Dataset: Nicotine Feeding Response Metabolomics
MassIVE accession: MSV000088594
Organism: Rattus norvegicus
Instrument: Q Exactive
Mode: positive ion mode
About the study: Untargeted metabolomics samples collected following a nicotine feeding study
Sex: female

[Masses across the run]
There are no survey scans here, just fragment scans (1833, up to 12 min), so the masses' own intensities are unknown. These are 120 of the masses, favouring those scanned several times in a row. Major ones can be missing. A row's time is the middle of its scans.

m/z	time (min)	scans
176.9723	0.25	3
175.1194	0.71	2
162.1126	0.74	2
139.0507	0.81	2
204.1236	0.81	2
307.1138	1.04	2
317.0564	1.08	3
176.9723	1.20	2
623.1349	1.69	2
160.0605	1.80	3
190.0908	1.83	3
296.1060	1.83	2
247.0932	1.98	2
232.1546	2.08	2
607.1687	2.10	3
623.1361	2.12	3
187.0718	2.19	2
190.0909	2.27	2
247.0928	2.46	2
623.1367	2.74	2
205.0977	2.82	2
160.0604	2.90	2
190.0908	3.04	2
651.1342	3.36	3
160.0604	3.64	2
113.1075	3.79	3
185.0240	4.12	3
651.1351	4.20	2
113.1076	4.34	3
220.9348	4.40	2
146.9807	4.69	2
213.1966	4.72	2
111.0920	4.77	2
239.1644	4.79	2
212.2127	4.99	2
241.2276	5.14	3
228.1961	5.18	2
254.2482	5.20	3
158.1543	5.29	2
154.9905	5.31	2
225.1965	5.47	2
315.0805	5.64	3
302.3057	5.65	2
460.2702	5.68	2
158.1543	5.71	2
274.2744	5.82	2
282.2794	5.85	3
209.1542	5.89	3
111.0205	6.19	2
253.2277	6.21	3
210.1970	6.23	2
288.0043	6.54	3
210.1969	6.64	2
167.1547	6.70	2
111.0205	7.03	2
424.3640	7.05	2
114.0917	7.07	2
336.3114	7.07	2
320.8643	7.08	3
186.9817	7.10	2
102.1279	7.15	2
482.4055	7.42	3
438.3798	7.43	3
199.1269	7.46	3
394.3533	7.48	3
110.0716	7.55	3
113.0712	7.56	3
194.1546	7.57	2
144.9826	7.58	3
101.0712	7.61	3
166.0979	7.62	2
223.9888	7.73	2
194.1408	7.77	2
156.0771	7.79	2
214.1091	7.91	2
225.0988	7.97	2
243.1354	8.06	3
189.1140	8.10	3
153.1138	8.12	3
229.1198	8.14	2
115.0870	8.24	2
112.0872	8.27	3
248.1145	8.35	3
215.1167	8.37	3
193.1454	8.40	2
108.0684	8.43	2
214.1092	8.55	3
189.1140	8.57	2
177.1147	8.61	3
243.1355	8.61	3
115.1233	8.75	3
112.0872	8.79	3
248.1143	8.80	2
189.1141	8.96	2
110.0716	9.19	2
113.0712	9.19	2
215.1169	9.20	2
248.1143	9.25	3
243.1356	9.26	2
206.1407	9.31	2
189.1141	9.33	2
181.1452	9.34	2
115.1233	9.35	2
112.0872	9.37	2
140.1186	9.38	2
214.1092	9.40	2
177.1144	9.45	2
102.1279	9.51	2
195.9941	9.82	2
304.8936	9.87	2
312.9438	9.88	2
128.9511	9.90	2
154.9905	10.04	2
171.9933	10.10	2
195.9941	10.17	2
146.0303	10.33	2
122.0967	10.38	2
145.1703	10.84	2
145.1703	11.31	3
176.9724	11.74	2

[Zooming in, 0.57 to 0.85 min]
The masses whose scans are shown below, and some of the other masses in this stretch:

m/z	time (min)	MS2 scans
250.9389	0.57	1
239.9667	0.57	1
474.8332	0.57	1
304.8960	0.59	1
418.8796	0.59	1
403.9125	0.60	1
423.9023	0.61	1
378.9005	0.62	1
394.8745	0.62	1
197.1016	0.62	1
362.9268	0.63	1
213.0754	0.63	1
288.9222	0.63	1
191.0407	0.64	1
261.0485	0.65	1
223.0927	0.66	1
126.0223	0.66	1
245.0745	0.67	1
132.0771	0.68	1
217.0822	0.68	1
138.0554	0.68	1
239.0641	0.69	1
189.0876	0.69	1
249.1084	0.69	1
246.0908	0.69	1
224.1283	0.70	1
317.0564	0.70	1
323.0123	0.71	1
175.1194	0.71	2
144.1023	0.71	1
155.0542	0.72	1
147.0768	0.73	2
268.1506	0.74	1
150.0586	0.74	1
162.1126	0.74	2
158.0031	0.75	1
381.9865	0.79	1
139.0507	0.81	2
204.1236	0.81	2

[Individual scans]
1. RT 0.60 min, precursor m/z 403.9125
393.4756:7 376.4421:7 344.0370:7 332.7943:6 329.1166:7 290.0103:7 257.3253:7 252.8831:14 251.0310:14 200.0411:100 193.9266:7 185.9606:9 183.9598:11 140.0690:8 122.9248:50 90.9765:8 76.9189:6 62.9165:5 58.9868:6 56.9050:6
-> Reads as inorganic or metal-containing ion. A better scan would help confirm this. Estimated probability 0.78.

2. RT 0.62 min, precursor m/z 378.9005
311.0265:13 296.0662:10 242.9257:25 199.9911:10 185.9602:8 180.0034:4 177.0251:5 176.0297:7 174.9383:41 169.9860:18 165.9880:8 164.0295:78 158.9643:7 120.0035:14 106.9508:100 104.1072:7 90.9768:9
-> Likely salt cluster ion: C5HO6F6Na3K+. Estimated probability 0.73.

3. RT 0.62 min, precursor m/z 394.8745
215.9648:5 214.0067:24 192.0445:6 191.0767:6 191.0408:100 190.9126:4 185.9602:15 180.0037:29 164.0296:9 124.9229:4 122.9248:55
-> Reads as inorganic or metal-containing ion. A better scan would help confirm this. Estimated probability 0.78.

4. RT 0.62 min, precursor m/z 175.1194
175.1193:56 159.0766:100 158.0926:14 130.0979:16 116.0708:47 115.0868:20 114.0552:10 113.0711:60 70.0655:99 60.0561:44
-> Likely Arginine, NC(N)=NCCCC(N)C(=O)O (C6H14N4O2, [M+H]+). Estimated probability 0.88. Likely class: Carboxylic acids and derivatives.
Chance of each structure for C6H14N4O2 [M+H]+:
Arginine, NC(N)=NCCCC(N)C(=O)O, p=88%
something else, p=12%
Fragment ions:
175.1193: C6H15N4O2+ precursor
158.0926: C6H12N3O2+ (loss of NH3)
130.0979: C5H12N3O+ (loss of CH3NO)
116.0708: C5H10NO2+ (piece *CCCC(N)C(=O)O)
115.0868: C5H11N2O+ (loss of CH4N2O)
114.0552: C5H8NO2+ (loss of CH7N3)
113.0711: C5H9N2O+ (loss of CH6N2O)
70.0655: C4H8N+

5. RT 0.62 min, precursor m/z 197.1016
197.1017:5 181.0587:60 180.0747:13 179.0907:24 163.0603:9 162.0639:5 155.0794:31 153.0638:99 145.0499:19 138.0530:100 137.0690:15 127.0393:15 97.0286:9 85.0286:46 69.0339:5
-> Neutral losses: NH3 to 180.0747, H2O to 179.0907. By mass alone: 69.0339 C4H5O+. No formula scored well. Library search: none.

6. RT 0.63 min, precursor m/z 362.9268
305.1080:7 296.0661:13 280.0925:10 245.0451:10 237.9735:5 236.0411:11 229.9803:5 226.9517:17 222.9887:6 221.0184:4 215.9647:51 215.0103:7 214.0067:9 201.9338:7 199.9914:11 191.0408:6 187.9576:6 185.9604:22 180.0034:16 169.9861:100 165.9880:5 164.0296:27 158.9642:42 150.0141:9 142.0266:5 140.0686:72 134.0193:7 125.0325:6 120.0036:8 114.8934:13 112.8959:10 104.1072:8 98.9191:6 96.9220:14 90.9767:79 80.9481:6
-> Reads as salt cluster ion. Estimated probability 0.80.

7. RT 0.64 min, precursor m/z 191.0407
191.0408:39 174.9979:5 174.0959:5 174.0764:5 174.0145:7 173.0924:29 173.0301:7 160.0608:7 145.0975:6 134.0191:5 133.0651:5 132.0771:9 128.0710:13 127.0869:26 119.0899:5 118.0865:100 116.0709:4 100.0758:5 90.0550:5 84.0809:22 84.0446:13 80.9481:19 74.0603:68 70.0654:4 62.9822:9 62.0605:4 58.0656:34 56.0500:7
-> No formula scored well. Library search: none.

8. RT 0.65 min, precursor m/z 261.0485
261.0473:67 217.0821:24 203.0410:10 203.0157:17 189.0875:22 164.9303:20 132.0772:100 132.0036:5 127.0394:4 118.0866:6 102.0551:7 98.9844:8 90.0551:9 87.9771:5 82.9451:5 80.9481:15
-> The ion is C7H14KN2O6+. This ion alone may not settle the call.

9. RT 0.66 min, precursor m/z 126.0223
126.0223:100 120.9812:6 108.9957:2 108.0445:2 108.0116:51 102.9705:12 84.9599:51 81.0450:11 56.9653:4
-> [M+H]+ of C2H7NO3S: Taurine, NCCS(=O)(=O)O.

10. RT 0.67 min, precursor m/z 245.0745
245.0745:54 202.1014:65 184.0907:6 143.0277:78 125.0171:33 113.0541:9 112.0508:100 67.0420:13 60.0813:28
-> The ion is C7H14N2NaO6+. This ion alone may not settle the call.

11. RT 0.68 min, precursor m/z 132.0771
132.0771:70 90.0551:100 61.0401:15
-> The ion is C4H10N3O2+. Estimated probability 1.00. Likely class: Carboxylic acids and derivatives.
Fragment ions:
132.0771: C4H10N3O2+ precursor
90.0551: C3H8NO2+ (loss of CH2N2)

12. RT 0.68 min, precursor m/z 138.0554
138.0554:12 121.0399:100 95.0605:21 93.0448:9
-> Tentative composition C7H8NO2+. A better scan would help confirm this. Much of the strong signal is not assigned to this ion.

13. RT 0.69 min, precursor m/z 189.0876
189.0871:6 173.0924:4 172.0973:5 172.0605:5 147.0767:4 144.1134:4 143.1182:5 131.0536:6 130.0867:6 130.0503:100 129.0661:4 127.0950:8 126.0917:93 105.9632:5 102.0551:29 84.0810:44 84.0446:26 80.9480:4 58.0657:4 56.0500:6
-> C7H13N2O4+; most likely C7H12N2O4 as [M+H]+. No structure assigned. Estimated probability 0.78.
Chance of each structure for C7H12N2O4 [M+H]+:
Aceglutamide, CC(=O)NC(CCC(N)=O)C(=O)O, p=28%
something else, p=72%
Fragment ions:
189.0871: C7H13N2O4+ precursor
172.0605: C7H10NO4+ (loss of NH3)
147.0767: C5H11N2O3+ (loss of C2H2O)
130.0867: C6H12NO2+ (loss of CHNO2)
130.0503: C5H8NO3+ (loss of C2H5NO)
129.0661: C5H9N2O2+ (loss of C2H4O2)
102.0551: C4H8NO2+ (loss of C3H5NO2)
84.0810: C5H10N+
84.0446: C4H6NO+
58.0657: C3H8N+
56.0500: C3H6N+

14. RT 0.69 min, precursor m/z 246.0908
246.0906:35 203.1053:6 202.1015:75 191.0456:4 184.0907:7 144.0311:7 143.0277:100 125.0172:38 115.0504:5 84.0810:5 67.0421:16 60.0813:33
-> C9H16N3O3S+; most likely C9H16N3O3S as [M]+. No structure assigned. Estimated probability 0.71.
Fragment ions:
246.0906: C9H16N3O3S+ precursor
202.1015: C8H16N3OS+ (loss of CO2)
184.0907: C8H14N3S+ (loss of CH2O3)
143.0277: C5H7N2OS+
125.0172: C5H5N2S+
115.0504: C4H7N2O2+
84.0810: C5H10N+
60.0813: C3H10N+

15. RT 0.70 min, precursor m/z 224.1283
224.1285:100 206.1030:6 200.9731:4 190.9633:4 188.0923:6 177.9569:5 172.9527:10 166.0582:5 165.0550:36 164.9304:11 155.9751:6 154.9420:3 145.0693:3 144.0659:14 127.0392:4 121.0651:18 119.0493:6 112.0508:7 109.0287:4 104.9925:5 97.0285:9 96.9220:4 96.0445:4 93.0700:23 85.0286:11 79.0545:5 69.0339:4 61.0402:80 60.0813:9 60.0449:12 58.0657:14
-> Tentative composition C12H18NO3+. Estimated probability 0.58.
Fragment ions:
224.1285: C12H18NO3+ precursor
165.0550: C9H9O3+ (loss of C3H9N)
144.0659: C6H10NO3+ (loss of C6H8)
127.0392: C6H7O3+ (loss of C6H11N)
121.0651: C8H9O+
119.0493: C8H7O+
109.0287: C6H5O2+
97.0285: C5H5O2+
96.0445: C5H6NO+
93.0700: C7H9+
85.0286: C4H5O2+
79.0545: C6H7+
69.0339: C4H5O+
60.0813: C3H10N+
60.0449: C2H6NO+
58.0657: C3H8N+

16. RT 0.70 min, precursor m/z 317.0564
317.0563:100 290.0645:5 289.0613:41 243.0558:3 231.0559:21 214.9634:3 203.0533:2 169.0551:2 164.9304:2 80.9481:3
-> Neutral losses: CO to 289.0613, C3H2O3 to 231.0559. Ranked ion formulas (unconfirmed): C10H13N4O6S+, score 0.11. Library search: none.

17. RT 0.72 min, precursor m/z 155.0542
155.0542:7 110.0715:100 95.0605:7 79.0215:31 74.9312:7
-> The ion is C3H8N4NaO2+. Much of the strong signal is not assigned to this ion.

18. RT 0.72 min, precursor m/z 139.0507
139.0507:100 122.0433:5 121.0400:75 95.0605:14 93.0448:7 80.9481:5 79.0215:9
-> Neutral formula C6H6N2O2 ([M+H]+); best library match Urocanic acid, SMILES c1(C=CC(=O)O)c[nH]cn1.
Fragment ions:
139.0507: C6H7N2O2+ precursor
121.0400: C6H5N2O+ (loss of H2O)
95.0605: C5H7N2+ (loss of CO2)
93.0448: C5H5N2+ (loss of CH2O2)

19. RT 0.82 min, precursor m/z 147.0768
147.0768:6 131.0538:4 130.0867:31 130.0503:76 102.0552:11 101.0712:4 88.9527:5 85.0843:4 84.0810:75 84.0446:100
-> Likely Glutamine, NC(=O)CCC(N)C(=O)O (C5H10N2O3, [M+H]+). Estimated probability 0.89. Likely class: Carboxylic acids and derivatives.
Chance of each structure for C5H10N2O3 [M+H]+:
Glutamine, NC(=O)CCC(N)C(=O)O, p=89%
something else, p=11%
Fragment ions:
147.0768: C5H11N2O3+ precursor
130.0503: C5H8NO3+ (loss of NH3)
102.0552: C4H8NO2+ (loss of CH3NO)
101.0712: C4H9N2O+ (loss of CH2O2)
84.0446: C4H6NO+ (loss of CH5NO2)

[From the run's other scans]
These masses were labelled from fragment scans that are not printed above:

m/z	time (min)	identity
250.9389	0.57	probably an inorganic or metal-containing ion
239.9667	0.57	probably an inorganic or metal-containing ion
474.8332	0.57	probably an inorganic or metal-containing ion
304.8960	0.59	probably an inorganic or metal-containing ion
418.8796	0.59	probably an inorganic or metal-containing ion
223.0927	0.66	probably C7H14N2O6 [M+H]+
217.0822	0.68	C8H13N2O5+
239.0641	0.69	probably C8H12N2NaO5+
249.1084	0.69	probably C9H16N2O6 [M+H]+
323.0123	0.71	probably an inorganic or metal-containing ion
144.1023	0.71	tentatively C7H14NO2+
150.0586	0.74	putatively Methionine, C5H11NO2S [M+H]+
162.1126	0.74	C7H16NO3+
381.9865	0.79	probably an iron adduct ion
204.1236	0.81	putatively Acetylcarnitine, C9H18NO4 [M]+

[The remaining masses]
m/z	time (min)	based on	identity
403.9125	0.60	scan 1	probably an inorganic or metal-containing ion
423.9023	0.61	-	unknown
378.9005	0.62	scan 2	probably a salt cluster ion
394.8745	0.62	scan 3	probably an inorganic or metal-containing ion
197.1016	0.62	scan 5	unknown
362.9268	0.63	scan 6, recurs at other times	probably a salt cluster ion (perhaps background, or a peak's tail)
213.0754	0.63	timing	probably [M+K]+ of the molecule that gives 175.1194 (likely Arginine)
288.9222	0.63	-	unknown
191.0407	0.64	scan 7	unknown
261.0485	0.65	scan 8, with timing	probably [M+K]+ of the molecule that gives 223.0927 (C7H14N2O6)
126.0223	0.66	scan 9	likely Taurine, C2H7NO3S [M+H]+
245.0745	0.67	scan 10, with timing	probably [M+Na]+ of the molecule that gives 223.0927 (C7H14N2O6)
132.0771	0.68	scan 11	C4H10N3O2+
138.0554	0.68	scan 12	tentatively C7H8NO2+ (the spectrum may be mixed)
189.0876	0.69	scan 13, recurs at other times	probably C7H12N2O4 [M+H]+ (perhaps background, or a peak's tail)
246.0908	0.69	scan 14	probably C9H16N3O3S [M]+
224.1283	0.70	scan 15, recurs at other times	tentatively C12H18NO3+ (perhaps background, or a peak's tail)
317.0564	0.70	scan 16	unknown
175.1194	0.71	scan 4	likely Arginine, C6H14N4O2 [M+H]+
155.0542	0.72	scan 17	probably C3H8N4NaO2+ (the spectrum may be mixed)
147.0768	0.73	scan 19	likely Glutamine, C5H10N2O3 [M+H]+
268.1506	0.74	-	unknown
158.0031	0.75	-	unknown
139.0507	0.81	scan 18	putatively Urocanic acid, C6H6N2O2 [M+H]+

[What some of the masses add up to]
- At 0.66 min, 3 masses probably come from one molecule, C7H14N2O6: 223.0927 [M+H]+, 245.0745 [M+Na]+ and 261.0485 [M+K]+.
- At 0.71 min, 2 masses probably come from one molecule, likely Arginine (C6H14N4O2): 175.1194 [M+H]+ and 213.0754 [M+K]+.